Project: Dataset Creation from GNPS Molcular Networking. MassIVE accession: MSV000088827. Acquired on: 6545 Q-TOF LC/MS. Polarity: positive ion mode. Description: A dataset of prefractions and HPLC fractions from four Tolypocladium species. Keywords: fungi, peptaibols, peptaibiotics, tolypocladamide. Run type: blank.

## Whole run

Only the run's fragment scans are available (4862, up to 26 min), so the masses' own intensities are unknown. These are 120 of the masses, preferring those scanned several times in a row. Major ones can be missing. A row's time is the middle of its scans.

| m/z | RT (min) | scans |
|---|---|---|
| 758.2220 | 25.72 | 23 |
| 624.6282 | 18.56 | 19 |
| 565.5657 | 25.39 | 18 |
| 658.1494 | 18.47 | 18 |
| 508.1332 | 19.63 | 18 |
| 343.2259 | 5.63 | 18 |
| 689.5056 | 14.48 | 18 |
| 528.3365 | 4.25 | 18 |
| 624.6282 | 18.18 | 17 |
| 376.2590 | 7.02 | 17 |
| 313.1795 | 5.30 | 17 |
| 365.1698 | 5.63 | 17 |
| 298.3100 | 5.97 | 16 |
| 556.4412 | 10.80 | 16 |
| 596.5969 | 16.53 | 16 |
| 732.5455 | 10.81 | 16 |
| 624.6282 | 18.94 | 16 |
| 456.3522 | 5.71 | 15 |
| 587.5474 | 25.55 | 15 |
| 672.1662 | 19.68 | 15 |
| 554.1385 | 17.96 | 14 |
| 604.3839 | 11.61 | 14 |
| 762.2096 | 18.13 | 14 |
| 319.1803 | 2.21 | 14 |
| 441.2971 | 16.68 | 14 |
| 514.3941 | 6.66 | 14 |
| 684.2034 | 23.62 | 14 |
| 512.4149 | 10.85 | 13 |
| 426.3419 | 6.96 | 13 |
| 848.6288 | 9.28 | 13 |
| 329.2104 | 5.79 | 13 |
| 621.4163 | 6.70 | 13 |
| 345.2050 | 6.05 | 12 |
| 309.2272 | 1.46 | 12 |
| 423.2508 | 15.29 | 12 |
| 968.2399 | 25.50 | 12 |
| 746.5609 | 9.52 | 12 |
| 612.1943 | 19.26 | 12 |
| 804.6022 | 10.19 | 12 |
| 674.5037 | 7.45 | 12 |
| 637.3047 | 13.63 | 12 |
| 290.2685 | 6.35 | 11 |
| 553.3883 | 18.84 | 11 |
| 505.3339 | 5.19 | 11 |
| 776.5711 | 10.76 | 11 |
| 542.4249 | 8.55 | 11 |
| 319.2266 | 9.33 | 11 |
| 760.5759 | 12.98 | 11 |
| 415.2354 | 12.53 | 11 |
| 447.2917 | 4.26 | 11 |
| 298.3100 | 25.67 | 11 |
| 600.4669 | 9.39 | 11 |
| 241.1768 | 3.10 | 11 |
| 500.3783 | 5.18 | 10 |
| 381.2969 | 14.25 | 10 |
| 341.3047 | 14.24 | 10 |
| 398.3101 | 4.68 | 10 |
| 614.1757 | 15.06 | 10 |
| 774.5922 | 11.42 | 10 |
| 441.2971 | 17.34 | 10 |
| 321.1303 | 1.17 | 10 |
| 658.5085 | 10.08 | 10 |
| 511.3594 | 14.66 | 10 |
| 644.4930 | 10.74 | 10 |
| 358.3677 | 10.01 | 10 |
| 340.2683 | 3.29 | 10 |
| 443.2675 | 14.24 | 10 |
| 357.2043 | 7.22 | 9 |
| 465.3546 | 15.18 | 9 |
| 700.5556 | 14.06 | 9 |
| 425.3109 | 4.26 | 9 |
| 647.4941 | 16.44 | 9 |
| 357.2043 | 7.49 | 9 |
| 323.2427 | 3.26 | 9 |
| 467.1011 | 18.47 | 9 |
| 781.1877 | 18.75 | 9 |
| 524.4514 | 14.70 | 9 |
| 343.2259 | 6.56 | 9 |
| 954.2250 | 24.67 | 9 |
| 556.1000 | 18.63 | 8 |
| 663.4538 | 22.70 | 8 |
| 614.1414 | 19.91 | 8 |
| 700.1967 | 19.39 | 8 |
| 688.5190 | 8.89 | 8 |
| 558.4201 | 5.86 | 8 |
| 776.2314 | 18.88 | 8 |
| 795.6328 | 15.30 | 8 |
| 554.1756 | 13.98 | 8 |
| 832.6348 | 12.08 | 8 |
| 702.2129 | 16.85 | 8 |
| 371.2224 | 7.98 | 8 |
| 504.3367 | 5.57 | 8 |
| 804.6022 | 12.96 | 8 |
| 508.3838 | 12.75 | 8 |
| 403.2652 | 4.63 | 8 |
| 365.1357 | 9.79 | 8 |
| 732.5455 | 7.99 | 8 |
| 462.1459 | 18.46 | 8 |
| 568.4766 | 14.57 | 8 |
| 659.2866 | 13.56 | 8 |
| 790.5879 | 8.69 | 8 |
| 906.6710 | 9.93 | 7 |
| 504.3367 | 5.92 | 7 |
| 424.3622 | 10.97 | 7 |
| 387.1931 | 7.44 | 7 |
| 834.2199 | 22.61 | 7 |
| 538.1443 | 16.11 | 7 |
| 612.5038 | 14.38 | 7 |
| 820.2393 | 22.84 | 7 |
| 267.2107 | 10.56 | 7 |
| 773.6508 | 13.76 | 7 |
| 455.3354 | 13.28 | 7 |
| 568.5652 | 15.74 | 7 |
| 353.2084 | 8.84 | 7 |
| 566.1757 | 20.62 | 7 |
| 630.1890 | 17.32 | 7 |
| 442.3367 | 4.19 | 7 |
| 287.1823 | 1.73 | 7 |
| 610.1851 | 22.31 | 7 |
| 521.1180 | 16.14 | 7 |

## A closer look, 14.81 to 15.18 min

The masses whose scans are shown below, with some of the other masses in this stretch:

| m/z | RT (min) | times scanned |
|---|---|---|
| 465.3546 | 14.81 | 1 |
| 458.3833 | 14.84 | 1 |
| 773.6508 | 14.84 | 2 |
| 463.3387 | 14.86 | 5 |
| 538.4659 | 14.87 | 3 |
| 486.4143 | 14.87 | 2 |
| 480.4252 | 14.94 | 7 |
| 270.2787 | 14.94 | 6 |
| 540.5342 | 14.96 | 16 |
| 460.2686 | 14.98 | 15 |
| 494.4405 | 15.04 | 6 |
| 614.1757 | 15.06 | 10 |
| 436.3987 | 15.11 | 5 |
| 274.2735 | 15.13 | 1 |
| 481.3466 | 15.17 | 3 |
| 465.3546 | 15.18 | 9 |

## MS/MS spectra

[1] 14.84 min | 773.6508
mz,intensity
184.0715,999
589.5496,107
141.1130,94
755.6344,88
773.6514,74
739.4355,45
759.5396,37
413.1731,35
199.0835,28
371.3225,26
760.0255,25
Fragments are those of a sphingomyelin. Mass fits SM 39:1;O2, C44H89N2O6P, as [M+H]+.

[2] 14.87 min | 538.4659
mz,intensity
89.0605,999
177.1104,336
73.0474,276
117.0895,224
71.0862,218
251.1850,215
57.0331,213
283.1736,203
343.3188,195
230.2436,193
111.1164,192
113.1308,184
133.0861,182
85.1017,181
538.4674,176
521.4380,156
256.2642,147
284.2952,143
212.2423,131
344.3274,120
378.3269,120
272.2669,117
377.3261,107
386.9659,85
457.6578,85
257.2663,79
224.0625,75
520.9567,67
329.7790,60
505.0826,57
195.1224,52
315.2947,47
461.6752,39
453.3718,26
C29H64NO7+; most likely C29H60O7 as [M+NH4]+. No structure assigned.
Chance of each structure for C29H60O7 [M+NH4]+: 29% CCCCCCCCCCCCCCCCCOCCOCCOCCOCCOCCOCCO; 16% CCCCCCCCCCCCOCCOCCOCCOCCOCCOCCOCCCCC; 4% CCCCCCCCCCOCCOCCOCCOCCOCCOCCOCCCCCCC; 51% none of these
Assigned peaks: m/z 538.4674 C29H64NO7+ (precursor); m/z 521.4380 C29H61O7+ (NH3 lost); m/z 377.3261 C21H45O5+ (C8H19NO2 lost); m/z 284.2952 C18H38NO+; m/z 283.1736 C12H27O7+; m/z 256.2642 C16H34NO+; m/z 251.1850 C12H27O5+; m/z 195.1224 C8H19O5+; m/z 111.1164 C8H15+; m/z 85.1017 C6H13+; m/z 71.0862 C5H11+; m/z 57.0331 C3H5O+

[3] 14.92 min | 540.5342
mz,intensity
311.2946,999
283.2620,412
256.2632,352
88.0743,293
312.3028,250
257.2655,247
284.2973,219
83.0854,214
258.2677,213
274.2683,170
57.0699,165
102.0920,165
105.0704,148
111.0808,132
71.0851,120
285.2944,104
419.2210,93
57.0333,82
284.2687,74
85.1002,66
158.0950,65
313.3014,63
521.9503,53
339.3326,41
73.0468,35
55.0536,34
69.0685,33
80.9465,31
The ion is C34H70NO3+. Likely class: Fatty Acyls.
Assigned peaks: m/z 311.2946 C20H39O2+; m/z 283.2620 C18H35O2+; m/z 256.2632 C16H34NO+; m/z 111.0808 C7H11O+; m/z 105.0704 C8H9+; m/z 102.0920 C5H12NO+; m/z 85.1002 C6H13+; m/z 83.0854 C6H11+; m/z 71.0851 C5H11+; m/z 57.0699 C4H9+; m/z 57.0333 C3H5O+

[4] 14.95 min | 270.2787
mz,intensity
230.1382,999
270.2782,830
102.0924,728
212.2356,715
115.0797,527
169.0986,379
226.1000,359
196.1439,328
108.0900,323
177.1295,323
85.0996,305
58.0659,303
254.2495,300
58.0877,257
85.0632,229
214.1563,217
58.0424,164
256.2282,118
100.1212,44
Tentative composition C17H36NO+. A better scan would help confirm this. Much of the strong signal is not assigned to this ion.

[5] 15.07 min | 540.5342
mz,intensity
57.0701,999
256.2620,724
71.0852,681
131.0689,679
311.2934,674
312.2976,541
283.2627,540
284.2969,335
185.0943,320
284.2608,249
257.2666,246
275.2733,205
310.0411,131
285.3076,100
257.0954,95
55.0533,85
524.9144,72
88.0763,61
Tentative composition C34H70NO3+.
Chance of each structure: 7% 2-[dodecyl(2-hydroxyethyl)amino]ethyl octadecanoate, CCCCCCCCCCCCCCCCCC(=O)OCCN(CCO)CCCCCCCCCCCC as [M+H]+; 4% heptadecanoyl heptadecanoate, CCCCCCCCCCCCCCCCC(=O)OC(=O)CCCCCCCCCCCCCCCC as [M+NH4]+; 89% none of these
Assigned peaks: m/z 311.2934 C20H39O2+; m/z 283.2627 C18H35O2+; m/z 275.2733 C20H35+; m/z 256.2620 C16H34NO+; m/z 88.0763 C4H10NO+; m/z 71.0852 C5H11+; m/z 57.0701 C4H9+; m/z 55.0533 C4H7+

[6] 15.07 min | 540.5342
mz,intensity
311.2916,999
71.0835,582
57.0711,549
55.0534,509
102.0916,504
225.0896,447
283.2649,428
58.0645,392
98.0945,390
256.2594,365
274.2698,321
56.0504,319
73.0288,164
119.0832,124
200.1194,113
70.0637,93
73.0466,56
Tentative composition C34H70NO3+.

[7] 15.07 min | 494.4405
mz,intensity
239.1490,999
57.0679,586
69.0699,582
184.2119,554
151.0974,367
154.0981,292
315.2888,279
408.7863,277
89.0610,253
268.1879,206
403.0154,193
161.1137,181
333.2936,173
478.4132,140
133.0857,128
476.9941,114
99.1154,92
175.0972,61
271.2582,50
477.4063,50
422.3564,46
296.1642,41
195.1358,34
Tentative composition C27H60NO6+. A better scan would help confirm this.

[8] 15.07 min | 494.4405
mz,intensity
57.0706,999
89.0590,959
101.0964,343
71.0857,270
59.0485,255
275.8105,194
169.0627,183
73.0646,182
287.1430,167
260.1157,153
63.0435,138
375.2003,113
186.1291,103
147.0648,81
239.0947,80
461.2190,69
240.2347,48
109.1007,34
C27H60NO6+; most likely C27H56O6 as [M+NH4]+. No structure assigned.
Chance of each structure for C27H56O6 [M+NH4]+: 10% CCCCCCCCCCCCCCCCCOCCOCCOCCOCCOCCO; 5% CCCCCCCCCCCCCOCCOCCOCCOCCOCCOCCCC; 85% none of these
Assigned peaks: m/z 147.0648 C6H11O4+; m/z 101.0964 C6H13O+; m/z 73.0646 C4H9O+; m/z 71.0857 C5H11+; m/z 63.0435 C2H7O2+; m/z 59.0485 C3H7O+; m/z 57.0706 C4H9+

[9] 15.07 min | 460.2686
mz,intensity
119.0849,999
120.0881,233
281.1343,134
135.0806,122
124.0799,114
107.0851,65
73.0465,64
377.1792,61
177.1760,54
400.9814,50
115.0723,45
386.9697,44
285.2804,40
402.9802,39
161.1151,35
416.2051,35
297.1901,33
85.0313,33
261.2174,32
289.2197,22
The ion is C26H38NO6+. A better scan would help confirm this.
Assigned peaks: m/z 135.0806 C9H11O+; m/z 119.0849 C9H11+; m/z 107.0851 C8H11+

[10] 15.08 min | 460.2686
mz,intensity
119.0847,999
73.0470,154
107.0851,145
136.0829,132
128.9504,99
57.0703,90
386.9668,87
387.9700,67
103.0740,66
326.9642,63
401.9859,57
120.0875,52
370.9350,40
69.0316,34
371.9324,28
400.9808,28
Tentative composition C26H38NO6+. A better scan would help confirm this.
Assigned peaks: m/z 119.0847 C9H11+; m/z 107.0851 C8H11+; m/z 57.0703 C4H9+

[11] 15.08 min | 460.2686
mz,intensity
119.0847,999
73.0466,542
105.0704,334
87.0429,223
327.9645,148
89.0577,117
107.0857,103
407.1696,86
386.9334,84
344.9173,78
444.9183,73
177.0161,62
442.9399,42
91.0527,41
Tentative composition C26H38NO6+. A better scan would help confirm this.
Assigned peaks: m/z 119.0847 C9H11+; m/z 107.0857 C8H11+; m/z 105.0704 C8H9+; m/z 87.0429 C4H7O2+

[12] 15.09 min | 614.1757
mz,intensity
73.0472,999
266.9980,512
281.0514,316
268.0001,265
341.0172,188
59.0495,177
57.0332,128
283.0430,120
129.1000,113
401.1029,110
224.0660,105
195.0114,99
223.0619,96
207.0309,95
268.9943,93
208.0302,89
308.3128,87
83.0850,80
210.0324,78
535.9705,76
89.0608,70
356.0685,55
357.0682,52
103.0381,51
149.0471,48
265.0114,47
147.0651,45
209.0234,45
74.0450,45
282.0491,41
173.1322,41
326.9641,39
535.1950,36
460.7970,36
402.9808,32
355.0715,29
Likely siloxane background ion. A better scan would help confirm this.

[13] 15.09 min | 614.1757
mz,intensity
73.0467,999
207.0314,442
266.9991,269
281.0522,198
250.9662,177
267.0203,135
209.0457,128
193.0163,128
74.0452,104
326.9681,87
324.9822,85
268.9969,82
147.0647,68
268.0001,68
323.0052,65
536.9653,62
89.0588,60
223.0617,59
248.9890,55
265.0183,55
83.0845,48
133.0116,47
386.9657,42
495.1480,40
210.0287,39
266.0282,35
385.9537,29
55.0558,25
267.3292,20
Likely siloxane background ion.

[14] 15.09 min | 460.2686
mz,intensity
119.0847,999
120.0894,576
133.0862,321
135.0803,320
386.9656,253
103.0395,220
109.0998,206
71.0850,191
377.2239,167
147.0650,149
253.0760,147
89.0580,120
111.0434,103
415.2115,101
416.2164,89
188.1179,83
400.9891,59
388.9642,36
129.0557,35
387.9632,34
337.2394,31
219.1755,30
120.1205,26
Tentative composition C26H38NO6+. A better scan would help confirm this.
Assigned peaks: m/z 415.2115 C24H31O6+ (C2H7N lost); m/z 147.0650 C6H11O4+; m/z 135.0803 C9H11O+; m/z 119.0847 C9H11+; m/z 111.0434 C6H7O2+; m/z 103.0395 C4H7O3+; m/z 71.0850 C5H11+

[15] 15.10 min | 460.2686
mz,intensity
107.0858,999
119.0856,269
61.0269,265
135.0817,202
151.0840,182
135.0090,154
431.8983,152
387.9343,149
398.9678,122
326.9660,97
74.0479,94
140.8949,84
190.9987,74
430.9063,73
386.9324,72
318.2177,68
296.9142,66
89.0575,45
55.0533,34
The ion is C26H38NO6+. A better scan would help confirm this.
Assigned peaks: m/z 119.0856 C9H11+; m/z 107.0858 C8H11+

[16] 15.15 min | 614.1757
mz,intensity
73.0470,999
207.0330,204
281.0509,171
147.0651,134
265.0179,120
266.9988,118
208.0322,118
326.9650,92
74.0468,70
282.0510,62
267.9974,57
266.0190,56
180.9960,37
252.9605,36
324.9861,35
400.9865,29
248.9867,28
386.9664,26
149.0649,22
Likely siloxane background ion.

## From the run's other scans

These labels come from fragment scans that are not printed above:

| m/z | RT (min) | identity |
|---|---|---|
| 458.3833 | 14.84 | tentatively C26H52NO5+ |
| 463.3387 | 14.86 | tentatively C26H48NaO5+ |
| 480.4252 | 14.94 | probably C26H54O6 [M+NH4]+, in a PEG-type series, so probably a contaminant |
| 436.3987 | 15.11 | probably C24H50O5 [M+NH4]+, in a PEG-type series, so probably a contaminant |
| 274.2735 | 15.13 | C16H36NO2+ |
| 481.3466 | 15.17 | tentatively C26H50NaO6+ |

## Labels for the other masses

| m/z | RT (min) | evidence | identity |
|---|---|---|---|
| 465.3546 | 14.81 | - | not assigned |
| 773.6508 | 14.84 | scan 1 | SM 39:1;O2, C44H89N2O6P [M+H]+ |
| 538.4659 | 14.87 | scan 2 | probably C29H60O7 [M+NH4]+ |
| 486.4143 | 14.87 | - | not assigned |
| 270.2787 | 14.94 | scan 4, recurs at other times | tentatively C17H36NO+ (the spectrum may be mixed) (perhaps background, or a peak's tail) |
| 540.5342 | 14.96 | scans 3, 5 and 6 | C34H70NO3+ |
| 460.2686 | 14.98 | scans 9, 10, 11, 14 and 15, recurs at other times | probably C26H38NO6+ (perhaps background, or a peak's tail) |
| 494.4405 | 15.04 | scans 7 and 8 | probably C27H56O6 [M+NH4]+ |
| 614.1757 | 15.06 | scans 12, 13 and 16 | probably a siloxane background ion |
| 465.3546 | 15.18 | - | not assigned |